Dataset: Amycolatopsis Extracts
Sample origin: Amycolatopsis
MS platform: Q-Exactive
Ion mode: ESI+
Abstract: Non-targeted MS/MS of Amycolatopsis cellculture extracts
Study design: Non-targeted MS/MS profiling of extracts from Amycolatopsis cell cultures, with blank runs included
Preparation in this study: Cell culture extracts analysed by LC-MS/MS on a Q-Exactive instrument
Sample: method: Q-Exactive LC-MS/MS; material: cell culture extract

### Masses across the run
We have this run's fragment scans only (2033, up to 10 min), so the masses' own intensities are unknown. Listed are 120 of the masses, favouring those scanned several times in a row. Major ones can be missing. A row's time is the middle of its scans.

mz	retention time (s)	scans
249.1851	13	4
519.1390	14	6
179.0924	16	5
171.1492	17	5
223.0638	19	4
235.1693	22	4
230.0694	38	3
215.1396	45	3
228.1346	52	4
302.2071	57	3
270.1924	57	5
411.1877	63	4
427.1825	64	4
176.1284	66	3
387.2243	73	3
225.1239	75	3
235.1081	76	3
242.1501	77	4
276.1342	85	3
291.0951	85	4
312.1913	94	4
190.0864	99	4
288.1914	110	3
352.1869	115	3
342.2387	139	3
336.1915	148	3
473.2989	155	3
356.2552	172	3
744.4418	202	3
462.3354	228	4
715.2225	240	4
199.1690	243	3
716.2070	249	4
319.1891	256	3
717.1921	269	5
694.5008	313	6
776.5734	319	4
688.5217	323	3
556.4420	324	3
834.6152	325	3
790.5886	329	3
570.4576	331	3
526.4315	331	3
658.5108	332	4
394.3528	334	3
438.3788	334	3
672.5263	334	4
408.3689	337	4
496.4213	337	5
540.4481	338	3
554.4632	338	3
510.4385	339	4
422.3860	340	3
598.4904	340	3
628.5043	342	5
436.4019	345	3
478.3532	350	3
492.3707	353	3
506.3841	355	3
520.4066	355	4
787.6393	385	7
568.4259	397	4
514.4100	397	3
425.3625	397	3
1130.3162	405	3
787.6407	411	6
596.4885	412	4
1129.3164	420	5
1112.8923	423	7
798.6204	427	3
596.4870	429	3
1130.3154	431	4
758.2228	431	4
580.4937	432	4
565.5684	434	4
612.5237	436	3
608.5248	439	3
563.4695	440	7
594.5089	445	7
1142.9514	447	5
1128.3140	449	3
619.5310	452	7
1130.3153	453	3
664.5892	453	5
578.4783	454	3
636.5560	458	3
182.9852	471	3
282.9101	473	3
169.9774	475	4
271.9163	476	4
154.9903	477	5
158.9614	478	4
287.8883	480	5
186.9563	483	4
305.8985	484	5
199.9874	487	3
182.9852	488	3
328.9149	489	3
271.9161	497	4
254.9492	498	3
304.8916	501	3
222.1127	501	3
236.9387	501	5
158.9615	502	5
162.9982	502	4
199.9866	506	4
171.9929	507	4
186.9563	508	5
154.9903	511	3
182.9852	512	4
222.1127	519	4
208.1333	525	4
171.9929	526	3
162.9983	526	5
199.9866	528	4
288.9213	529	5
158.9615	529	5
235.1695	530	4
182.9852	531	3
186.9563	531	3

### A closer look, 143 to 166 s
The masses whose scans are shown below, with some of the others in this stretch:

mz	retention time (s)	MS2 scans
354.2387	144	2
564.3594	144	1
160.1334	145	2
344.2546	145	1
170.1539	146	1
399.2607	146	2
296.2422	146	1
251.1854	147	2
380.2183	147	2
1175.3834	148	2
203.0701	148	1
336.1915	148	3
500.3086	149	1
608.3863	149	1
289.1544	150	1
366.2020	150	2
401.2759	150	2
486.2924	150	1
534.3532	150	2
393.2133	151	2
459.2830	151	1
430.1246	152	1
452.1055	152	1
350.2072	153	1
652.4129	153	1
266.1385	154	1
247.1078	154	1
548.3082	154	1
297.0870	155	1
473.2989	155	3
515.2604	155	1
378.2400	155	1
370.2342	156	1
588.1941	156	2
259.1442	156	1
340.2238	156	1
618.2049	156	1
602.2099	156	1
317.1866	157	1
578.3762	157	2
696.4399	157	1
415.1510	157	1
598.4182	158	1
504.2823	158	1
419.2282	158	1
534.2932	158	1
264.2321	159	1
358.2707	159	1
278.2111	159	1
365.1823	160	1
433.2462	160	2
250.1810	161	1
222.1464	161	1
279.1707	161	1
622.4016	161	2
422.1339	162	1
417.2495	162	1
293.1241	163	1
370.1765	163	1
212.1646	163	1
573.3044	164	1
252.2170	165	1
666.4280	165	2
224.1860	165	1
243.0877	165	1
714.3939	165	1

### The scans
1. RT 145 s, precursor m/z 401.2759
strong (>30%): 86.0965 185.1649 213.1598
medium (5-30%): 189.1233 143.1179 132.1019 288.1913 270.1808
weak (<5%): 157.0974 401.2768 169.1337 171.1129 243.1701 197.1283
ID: Ion C19H37N4O5+, likely [M+H]+ of C19H36N4O5; structure open. Confidence 0.95.
Peak formulas, by exact mass: 86.0965 C5H12N+; 132.1019 C6H14NO2+; 143.1179 C7H15N2O+; 157.0974 C7H13N2O2+; 185.1649 C10H21N2O+; 189.1233 C8H17N2O3+; 213.1598 C11H21N2O2+; 270.1808 C13H24N3O3+; 288.1913 C13H26N3O4+; 401.2768 C19H37N4O5+ (precursor)

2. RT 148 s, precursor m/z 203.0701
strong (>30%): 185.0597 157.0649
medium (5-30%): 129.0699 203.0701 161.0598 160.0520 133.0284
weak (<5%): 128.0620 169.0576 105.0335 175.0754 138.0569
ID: Ion C12H11O3+, likely [M+H]+ of C12H10O3; structure open. Confidence 0.85.
Peak formulas, by exact mass: 129.0699 C10H9+; 133.0284 C8H5O2+; 157.0649 C11H9O+; 161.0598 C10H9O2+; 185.0597 C12H9O2+; 203.0701 C12H11O3+ (precursor)

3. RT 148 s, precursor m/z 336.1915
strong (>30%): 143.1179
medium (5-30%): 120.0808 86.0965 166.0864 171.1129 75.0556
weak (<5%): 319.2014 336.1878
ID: Ion C17H26N3O4+, likely [M+H]+ of C17H25N3O4; structure open. Confidence 1.00.
Peak formulas, by exact mass: 75.0556 C2H7N2O+; 86.0965 C5H12N+; 120.0808 C8H10N+; 143.1179 C7H15N2O+; 166.0864 C9H12NO2+; 171.1129 C8H15N2O2+
Ranked candidates for C17H25N3O4 [M+H]+: Gly-Leu-Phe, CC(C)CC(NC(=O)CN)C(=O)NC(Cc1ccccc1)C(=O)O (0.20); Leu-Gly-Phe, CC(C)CC(N)C(=O)NCC(=O)NC(Cc1ccccc1)C(=O)O (0.05); Val-Ala-Phe, CC(NC(=O)C(N)C(C)C)C(=O)NC(Cc1ccccc1)C(=O)O (0.04); not listed (0.71)

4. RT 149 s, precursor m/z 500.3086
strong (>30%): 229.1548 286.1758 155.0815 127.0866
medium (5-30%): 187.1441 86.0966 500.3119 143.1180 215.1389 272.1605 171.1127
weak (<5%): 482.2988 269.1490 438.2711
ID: Ion C23H42N5O7+, likely [M+H]+ of C23H41N5O7; structure open. Confidence 0.96. Likely class: Polypeptides.
Peak formulas, by exact mass: 86.0966 C5H12N+; 127.0866 C6H11N2O+; 143.1180 C7H15N2O+; 155.0815 C7H11N2O2+; 171.1127 C8H15N2O2+; 187.1441 C9H19N2O2+; 215.1389 C10H19N2O3+; 229.1548 C11H21N2O3+; 272.1605 C12H22N3O4+; 286.1758 C13H24N3O4+; 482.2988 C23H40N5O6+; 500.3119 C23H42N5O7+ (precursor)

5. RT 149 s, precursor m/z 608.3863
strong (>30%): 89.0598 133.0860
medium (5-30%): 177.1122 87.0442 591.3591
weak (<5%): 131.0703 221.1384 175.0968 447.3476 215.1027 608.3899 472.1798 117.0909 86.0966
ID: C26H54O14, [M+NH4]+: HO-PEG13-OH or an isomer (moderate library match). OCCOCCOCCOCCOCCOCCOCCOCCOCCOCCOCCOCCOCCO.
Peak formulas, by exact mass: 87.0442 C4H7O2+; 89.0598 C4H9O2+; 117.0909 C6H13O2+; 133.0860 C6H13O3+; 177.1122 C8H17O4+; 221.1384 C10H21O5+; 608.3899 C26H58NO14+ (precursor)

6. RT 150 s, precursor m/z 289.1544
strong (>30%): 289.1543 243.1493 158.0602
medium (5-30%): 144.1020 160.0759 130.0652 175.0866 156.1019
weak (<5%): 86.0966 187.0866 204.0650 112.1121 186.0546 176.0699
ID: Ion C16H21N2O3+, likely [M+H]+ of C16H20N2O3; structure open. Confidence 0.82. Likely class: Carboxylic acids and derivatives.
Peak formulas, by exact mass: 86.0966 C5H12N+; 112.1121 C7H14N+; 130.0652 C9H8N+; 144.1020 C7H14NO2+; 156.1019 C8H14NO2+; 158.0602 C10H8NO+; 160.0759 C10H10NO+; 175.0866 C10H11N2O+; 176.0699 C10H10NO2+; 186.0546 C11H8NO2+; 187.0866 C11H11N2O+; 204.0650 C11H10NO3+; 243.1493 C15H19N2O+; 289.1543 C16H21N2O3+ (precursor)

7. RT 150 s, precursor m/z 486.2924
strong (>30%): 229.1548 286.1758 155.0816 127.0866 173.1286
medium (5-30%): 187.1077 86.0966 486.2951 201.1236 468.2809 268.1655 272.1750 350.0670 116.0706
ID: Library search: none. No confident formula. Fragments with one fitting formula: 116.0706 C5H10NO2+, 86.0966 C5H12N+. Often a marker: 86.0966 (leucine or isoleucine immonium); isomers are possible.

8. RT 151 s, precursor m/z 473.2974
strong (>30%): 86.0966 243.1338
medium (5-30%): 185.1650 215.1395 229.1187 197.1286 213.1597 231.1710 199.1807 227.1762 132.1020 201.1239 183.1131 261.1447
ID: Ion C22H41N4O7+, likely [M+H]+ of C22H40N4O7; structure open. Confidence 0.97.
Peak formulas, by exact mass: 86.0966 C5H12N+; 132.1020 C6H14NO2+; 183.1131 C9H15N2O2+; 185.1650 C10H21N2O+; 197.1286 C10H17N2O2+; 199.1807 C11H23N2O+; 201.1239 C9H17N2O3+; 213.1597 C11H21N2O2+; 215.1395 C10H19N2O3+; 227.1762 C12H23N2O2+; 229.1187 C10H17N2O4+; 231.1710 C11H23N2O3+; 243.1338 C11H19N2O4+; 261.1447 C11H21N2O5+

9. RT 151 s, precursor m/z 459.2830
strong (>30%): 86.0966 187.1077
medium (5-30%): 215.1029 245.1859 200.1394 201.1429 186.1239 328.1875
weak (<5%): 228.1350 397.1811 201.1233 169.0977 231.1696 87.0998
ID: [M+H]+ of C21H38N4O7; a weak lead is CCC(C)C(N)C(=O)NC(CC(C)C)C(=O)NC(CC(=O)O)C(=O)NC(C(=O)O)C(C)C or something close to it. Confidence 0.52. Likely class: Polypeptides.
Peak formulas, by exact mass: 86.0966 C5H12N+; 186.1239 C8H16N3O2+; 187.1077 C8H15N2O3+; 200.1394 C9H18N3O2+; 201.1233 C9H17N2O3+; 215.1029 C9H15N2O4+; 228.1350 C10H18N3O3+; 245.1859 C12H25N2O3+; 328.1875 C15H26N3O5+

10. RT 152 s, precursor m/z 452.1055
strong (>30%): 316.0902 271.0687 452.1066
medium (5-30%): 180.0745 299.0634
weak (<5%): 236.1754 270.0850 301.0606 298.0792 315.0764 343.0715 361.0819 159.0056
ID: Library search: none. Candidate ion formulas, none certain: C15H23N3O11P+, score 0.13.

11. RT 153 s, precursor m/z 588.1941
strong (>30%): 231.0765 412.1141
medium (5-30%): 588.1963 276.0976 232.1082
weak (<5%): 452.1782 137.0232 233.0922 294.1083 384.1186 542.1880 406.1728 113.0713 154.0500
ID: Ion formula probably C26H30N5O11+. Confidence 0.81.
Peak formulas, by exact mass: 137.0232 C7H5O3+; 231.0765 C12H11N2O3+; 232.1082 C12H14N3O2+; 276.0976 C13H14N3O4+; 412.1141 C20H18N3O7+; 452.1782 C19H26N5O8+; 588.1963 C26H30N5O11+ (precursor)

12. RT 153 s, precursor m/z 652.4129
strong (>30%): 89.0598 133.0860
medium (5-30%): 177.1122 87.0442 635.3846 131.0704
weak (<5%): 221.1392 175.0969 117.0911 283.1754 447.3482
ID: Formula C28H58O15, ion [M+NH4]+. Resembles HO-PEG14-OH (O(CCOCCO)CCOCCOCCOCCOCCOCCOCCOCCOCCOCCOCCOCCO) but not peak for peak; possibly an isomer.
Peak formulas, by exact mass: 87.0442 C4H7O2+; 89.0598 C4H9O2+; 117.0911 C6H13O2+; 131.0704 C6H11O3+; 133.0860 C6H13O3+; 175.0969 C8H15O4+; 177.1122 C8H17O4+; 221.1392 C10H21O5+

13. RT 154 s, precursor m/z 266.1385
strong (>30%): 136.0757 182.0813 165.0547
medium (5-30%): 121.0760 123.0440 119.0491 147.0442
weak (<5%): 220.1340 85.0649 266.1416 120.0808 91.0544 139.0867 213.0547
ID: The ion is C14H20NO4+. Confidence 1.00. Likely class: Carboxylic acids and derivatives.
Peak formulas, by exact mass: 85.0649 C5H9O+; 119.0491 C8H7O+; 123.0440 C7H7O2+; 136.0757 C8H10NO+; 147.0442 C9H7O2+; 165.0547 C9H9O3+; 182.0813 C9H12NO3+; 220.1340 C13H18NO2+; 266.1416 C14H20NO4+ (precursor)

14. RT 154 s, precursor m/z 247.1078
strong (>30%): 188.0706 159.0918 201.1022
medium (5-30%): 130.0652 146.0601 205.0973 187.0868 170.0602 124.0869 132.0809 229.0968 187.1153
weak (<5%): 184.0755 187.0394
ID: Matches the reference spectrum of N-Acetyltryptophan. Formula C13H14N2O3, ion [M+H]+, structure CC(=O)NC(Cc1c[nH]c2ccccc12)C(=O)O.
Peak formulas, by exact mass: 130.0652 C9H8N+ indolylmethyl (quinolinium); 132.0809 C9H10N+ (piece *Cc1c[nH]c2ccccc12); 146.0601 C9H8NO+; 159.0918 C10H11N2+ tryptophan immonium; 170.0602 C11H8NO+; 184.0755 C12H10NO+; 187.0868 C11H11N2O+; 188.0706 C11H10NO2+ (piece *C(Cc1c[nH]c2ccccc12)C(=O)O); 201.1022 C12H13N2O+; 205.0973 C11H13N2O2+; 229.0968 C13H13N2O2+

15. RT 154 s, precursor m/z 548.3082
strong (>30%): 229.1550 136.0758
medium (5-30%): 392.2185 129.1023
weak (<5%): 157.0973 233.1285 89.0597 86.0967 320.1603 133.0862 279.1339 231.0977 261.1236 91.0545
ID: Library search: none. No confident formula.

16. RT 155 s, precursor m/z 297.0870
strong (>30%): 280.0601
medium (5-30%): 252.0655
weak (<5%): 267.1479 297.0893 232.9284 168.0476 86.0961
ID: Ion formula probably C16H13N2O4+. Confidence 0.83.
Peak formulas, by exact mass: 252.0655 C15H10NO3+; 280.0601 C16H10NO4+; 297.0893 C16H13N2O4+ (precursor)

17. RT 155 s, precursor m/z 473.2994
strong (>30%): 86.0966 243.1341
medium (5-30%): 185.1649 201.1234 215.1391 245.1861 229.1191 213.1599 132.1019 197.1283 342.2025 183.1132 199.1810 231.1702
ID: Ion C22H41N4O7+, likely [M+H]+ of C22H40N4O7; structure open. Confidence 0.96.
Peak formulas, by exact mass: 86.0966 C5H12N+; 132.1019 C6H14NO2+; 183.1132 C9H15N2O2+; 185.1649 C10H21N2O+; 197.1283 C10H17N2O2+; 199.1810 C11H23N2O+; 201.1234 C9H17N2O3+; 213.1599 C11H21N2O2+; 215.1391 C10H19N2O3+; 229.1191 C10H17N2O4+; 231.1702 C11H23N2O3+; 243.1341 C11H19N2O4+; 245.1861 C12H25N2O3+; 342.2025 C16H28N3O5+

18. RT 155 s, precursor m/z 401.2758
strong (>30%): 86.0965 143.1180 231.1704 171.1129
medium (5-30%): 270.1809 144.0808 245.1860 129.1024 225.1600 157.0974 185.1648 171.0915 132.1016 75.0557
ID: Ion C19H37N4O5+, likely [M+H]+ of C19H36N4O5; structure open. Confidence 0.91.
Peak formulas, by exact mass: 75.0557 C2H7N2O+; 86.0965 C5H12N+; 129.1024 C6H13N2O+; 132.1016 C6H14NO2+; 143.1180 C7H15N2O+; 144.0808 C10H10N+; 157.0974 C7H13N2O2+; 171.0915 C11H11N2+; 171.1129 C8H15N2O2+; 185.1648 C10H21N2O+; 225.1600 C12H21N2O2+; 231.1704 C11H23N2O3+; 245.1860 C12H25N2O3+; 270.1809 C13H24N3O3+

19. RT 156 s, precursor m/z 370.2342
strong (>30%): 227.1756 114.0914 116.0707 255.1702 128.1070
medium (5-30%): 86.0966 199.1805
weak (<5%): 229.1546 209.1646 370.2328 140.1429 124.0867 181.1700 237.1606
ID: Ion C18H32N3O5+, likely [M+H]+ of C18H31N3O5; structure open. Confidence 0.96. Likely class: Carboxylic acids and derivatives.
Peak formulas, by exact mass: 86.0966 C5H12N+; 114.0914 C6H12NO+; 116.0707 C5H10NO2+; 128.1070 C7H14NO+; 199.1805 C11H23N2O+; 227.1756 C12H23N2O2+; 229.1546 C11H21N2O3+; 255.1702 C13H23N2O3+; 370.2328 C18H32N3O5+ (precursor)

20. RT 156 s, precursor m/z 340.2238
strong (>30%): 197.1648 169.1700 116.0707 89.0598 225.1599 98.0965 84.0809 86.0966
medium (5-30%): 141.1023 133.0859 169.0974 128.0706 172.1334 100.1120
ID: Ion C17H30N3O4+, likely [M+H]+ of C17H29N3O4; structure open. Confidence 0.93. Likely class: Carboxylic acids and derivatives.
Peak formulas, by exact mass: 84.0809 C5H10N+; 86.0966 C5H12N+; 98.0965 C6H12N+; 100.1120 C6H14N+; 116.0707 C5H10NO2+; 128.0706 C6H10NO2+; 141.1023 C7H13N2O+; 169.0974 C8H13N2O2+; 169.1700 C10H21N2+; 172.1334 C9H18NO2+; 197.1648 C11H21N2O+; 225.1599 C12H21N2O2+

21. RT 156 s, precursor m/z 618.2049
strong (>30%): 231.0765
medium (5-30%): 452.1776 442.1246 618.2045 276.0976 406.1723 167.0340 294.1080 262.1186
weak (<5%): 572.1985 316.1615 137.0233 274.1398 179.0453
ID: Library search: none. No confident formula.

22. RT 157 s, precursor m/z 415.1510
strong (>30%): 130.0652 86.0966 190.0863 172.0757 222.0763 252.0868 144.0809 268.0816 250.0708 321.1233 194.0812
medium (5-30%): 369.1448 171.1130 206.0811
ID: Ion formula probably C21H23N2O7+. Confidence 0.58.
Peak formulas, by exact mass: 86.0966 C5H12N+; 130.0652 C9H8N+; 144.0809 C10H10N+; 171.1130 C8H15N2O2+; 172.0757 C11H10NO+; 190.0863 C11H12NO2+; 194.0812 C10H12NO3+; 206.0811 C11H12NO3+; 222.0763 C11H12NO4+; 250.0708 C12H12NO5+; 252.0868 C12H14NO5+; 268.0816 C12H14NO6+; 321.1233 C19H17N2O3+; 369.1448 C20H21N2O5+

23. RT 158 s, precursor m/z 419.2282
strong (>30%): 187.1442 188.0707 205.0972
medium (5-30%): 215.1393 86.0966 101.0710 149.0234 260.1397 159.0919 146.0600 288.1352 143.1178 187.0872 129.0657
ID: Ion C21H31N4O5+, likely [M+H]+ of C21H30N4O5; structure open. Confidence 0.98. Likely class: Polypeptides.
Peak formulas, by exact mass: 86.0966 C5H12N+; 101.0710 C4H9N2O+; 129.0657 C5H9N2O2+; 143.1178 C7H15N2O+; 146.0600 C9H8NO+; 149.0234 C8H5O3+; 159.0919 C10H11N2+; 187.0872 C11H11N2O+; 187.1442 C9H19N2O2+; 188.0707 C11H10NO2+; 205.0972 C11H13N2O2+; 215.1393 C10H19N2O3+; 260.1397 C14H18N3O2+; 288.1352 C15H18N3O3+
Ranked candidates for C21H30N4O5 [M+H]+: CC(C)CC(NC(=O)C(N)C(C)O)C(=O)NC(Cc1c[nH]c2ccccc12)C(=O)O (0.06); CCC(C)C(NC(=O)C(N)C(C)O)C(=O)NC(Cc1c[nH]c2ccccc12)C(=O)O (0.05); not listed (0.89)

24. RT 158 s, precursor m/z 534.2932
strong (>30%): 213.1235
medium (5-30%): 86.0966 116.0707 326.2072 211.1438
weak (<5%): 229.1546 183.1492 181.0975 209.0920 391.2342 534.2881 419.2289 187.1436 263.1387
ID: Ion C26H40N5O7+, likely [M+H]+ of C26H39N5O7; structure open. Confidence 0.94.
Peak formulas, by exact mass: 86.0966 C5H12N+; 116.0707 C5H10NO2+; 211.1438 C11H19N2O2+; 213.1235 C10H17N2O3+; 229.1546 C11H21N2O3+; 326.2072 C16H28N3O4+; 534.2881 C26H40N5O7+ (precursor)

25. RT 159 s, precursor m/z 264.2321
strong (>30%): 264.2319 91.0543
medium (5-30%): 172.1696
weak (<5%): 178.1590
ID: Ion C17H30NO+, likely [M]+ of C17H30NO; structure open. Confidence 0.82. Likely class: Benzene and substituted derivatives.
Peak formulas, by exact mass: 91.0543 C7H7+; 172.1696 C10H22NO+; 264.2319 C17H30NO+ (precursor)
Ranked candidates for C17H30NO [M]+: C[N+](C)(CCCCCCCCO)Cc1ccccc1 (in silico) (0.14); not listed (0.86)

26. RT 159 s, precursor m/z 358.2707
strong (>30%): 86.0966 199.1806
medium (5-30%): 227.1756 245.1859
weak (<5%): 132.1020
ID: Ion C18H36N3O4+, likely [M+H]+ of C18H35N3O4; structure open. Confidence 0.99.
Peak formulas, by exact mass: 86.0966 C5H12N+; 199.1806 C11H23N2O+; 227.1756 C12H23N2O2+; 245.1859 C12H25N2O3+
Ranked candidates for C18H35N3O4 [M+H]+: Leu-leu-leu, CC(C)CC(N)C(=O)NC(CC(C)C)C(=O)NC(CC(C)C)C(=O)O (0.15); Ile-Ile-Ile, CCC(C)C(N)C(=O)NC(C(=O)NC(C(=O)O)C(C)CC)C(C)CC (0.04); not listed (0.81)

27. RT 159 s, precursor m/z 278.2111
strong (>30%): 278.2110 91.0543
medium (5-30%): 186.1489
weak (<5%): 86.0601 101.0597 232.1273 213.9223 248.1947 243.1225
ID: Ion C17H28NO2+, likely [M]+ of C17H28NO2; structure open. Confidence 0.91.
Peak formulas, by exact mass: 91.0543 C7H7+; 186.1489 C10H20NO2+; 278.2110 C17H28NO2+ (precursor)
Ranked candidates: C[N+](C)(CCCCCCCC(=O)O)Cc1ccccc1 as [M]+ (in silico) (0.18); 10-(benzylamino)decanoic acid, O=C(O)CCCCCCCCCNCc1ccccc1 as [M+H]+ (0.04); not listed (0.78)

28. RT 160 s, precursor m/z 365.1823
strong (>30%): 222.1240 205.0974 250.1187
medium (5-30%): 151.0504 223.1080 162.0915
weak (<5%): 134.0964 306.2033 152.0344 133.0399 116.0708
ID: Ion formula probably C17H25N4O5+. Confidence 0.70. Likely class: Carboxylic acids and derivatives.
Peak formulas, by exact mass: 134.0964 C9H12N+; 151.0504 C7H7N2O2+; 162.0915 C10H12NO+; 205.0974 C11H13N2O2+; 222.1240 C11H16N3O2+; 223.1080 C11H15N2O3+; 250.1187 C12H16N3O3+

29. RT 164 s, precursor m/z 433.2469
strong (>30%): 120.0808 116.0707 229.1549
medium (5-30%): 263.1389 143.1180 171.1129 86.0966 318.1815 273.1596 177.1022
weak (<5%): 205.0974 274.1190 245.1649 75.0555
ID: Ion C22H33N4O5+, likely [M+H]+ of C22H32N4O5; structure open. Confidence 1.00.
Peak formulas, by exact mass: 86.0966 C5H12N+; 116.0707 C5H10NO2+; 120.0808 C8H10N+; 143.1180 C7H15N2O+; 171.1129 C8H15N2O2+; 177.1022 C10H13N2O+; 229.1549 C11H21N2O3+; 263.1389 C14H19N2O3+; 273.1596 C16H21N2O2+; 318.1815 C17H24N3O3+
Ranked candidates for C22H32N4O5 [M+H]+: CC(C)CC(NC(=O)CN)C(=O)NC(Cc1ccccc1)C(=O)N1CCCC1C(=O)O (in silico) (0.09); CCC(C)C(NC(=O)CN)C(=O)NC(Cc1ccccc1)C(=O)N1CCCC1C(=O)O (in silico) (0.05); not listed (0.86)

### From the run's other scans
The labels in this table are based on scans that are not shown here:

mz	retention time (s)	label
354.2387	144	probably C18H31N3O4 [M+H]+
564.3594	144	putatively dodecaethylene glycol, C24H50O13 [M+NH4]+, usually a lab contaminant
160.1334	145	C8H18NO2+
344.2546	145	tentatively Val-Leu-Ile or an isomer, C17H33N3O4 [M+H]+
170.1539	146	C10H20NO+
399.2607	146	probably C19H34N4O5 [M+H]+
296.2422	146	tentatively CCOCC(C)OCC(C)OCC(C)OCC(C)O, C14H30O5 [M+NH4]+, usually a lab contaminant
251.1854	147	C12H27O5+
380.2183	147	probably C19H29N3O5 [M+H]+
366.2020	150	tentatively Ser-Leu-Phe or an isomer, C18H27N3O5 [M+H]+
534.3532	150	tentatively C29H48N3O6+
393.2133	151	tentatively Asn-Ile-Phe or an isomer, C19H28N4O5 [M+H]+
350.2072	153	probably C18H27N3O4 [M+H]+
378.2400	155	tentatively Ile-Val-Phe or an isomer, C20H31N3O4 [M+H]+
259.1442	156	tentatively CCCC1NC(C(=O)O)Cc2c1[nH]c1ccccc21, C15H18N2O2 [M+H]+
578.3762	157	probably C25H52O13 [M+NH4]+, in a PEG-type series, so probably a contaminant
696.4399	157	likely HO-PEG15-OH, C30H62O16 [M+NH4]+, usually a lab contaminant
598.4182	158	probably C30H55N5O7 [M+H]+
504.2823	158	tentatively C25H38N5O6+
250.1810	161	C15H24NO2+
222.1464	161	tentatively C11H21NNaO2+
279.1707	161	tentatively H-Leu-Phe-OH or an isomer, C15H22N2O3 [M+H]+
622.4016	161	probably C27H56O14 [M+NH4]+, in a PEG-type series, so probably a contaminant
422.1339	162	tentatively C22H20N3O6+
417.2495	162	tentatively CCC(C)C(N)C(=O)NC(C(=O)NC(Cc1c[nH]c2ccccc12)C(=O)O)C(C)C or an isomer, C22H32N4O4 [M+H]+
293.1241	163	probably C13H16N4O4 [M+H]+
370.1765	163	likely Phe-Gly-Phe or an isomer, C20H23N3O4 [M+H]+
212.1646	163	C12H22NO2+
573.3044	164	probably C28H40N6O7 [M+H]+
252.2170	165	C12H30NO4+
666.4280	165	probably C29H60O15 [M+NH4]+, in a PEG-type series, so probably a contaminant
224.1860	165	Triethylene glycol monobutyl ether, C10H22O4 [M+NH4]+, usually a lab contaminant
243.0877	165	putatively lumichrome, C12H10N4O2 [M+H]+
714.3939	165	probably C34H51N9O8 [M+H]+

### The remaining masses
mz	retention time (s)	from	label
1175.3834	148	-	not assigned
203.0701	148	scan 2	probably C12H10O3 [M+H]+
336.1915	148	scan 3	probably C17H25N3O4 [M+H]+
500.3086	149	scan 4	probably C23H41N5O7 [M+H]+
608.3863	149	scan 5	tentatively HO-PEG13-OH or an isomer, C26H54O14 [M+NH4]+, usually a lab contaminant
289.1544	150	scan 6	probably C16H20N2O3 [M+H]+
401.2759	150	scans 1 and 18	probably C19H36N4O5 [M+H]+
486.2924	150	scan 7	not assigned
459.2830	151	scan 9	tentatively CCC(C)C(N)C(=O)NC(CC(C)C)C(=O)NC(CC(=O)O)C(=O)NC(C(=O)O)C(C)C or an isomer, C21H38N4O7 [M+H]+
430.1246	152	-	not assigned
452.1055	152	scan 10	not assigned
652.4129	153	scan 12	tentatively HO-PEG14-OH or an isomer, C28H58O15 [M+NH4]+, usually a lab contaminant
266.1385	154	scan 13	C14H20NO4+
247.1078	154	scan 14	putatively N-Acetyltryptophan, C13H14N2O3 [M+H]+
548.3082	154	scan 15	not assigned
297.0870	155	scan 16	tentatively C16H13N2O4+
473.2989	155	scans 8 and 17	probably C22H40N4O7 [M+H]+
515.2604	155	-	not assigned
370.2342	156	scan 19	probably C18H31N3O5 [M+H]+
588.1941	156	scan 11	tentatively C26H30N5O11+
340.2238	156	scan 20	probably C17H29N3O4 [M+H]+
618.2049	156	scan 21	not assigned
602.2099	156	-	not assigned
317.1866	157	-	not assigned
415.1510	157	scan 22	tentatively C21H23N2O7+
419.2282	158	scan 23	probably C21H30N4O5 [M+H]+
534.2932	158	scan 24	probably C26H39N5O7 [M+H]+
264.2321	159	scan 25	probably C17H30NO [M]+
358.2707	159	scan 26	probably C18H35N3O4 [M+H]+
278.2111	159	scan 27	probably C17H28NO2 [M]+
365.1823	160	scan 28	tentatively C17H25N4O5+
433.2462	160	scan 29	probably C22H32N4O5 [M+H]+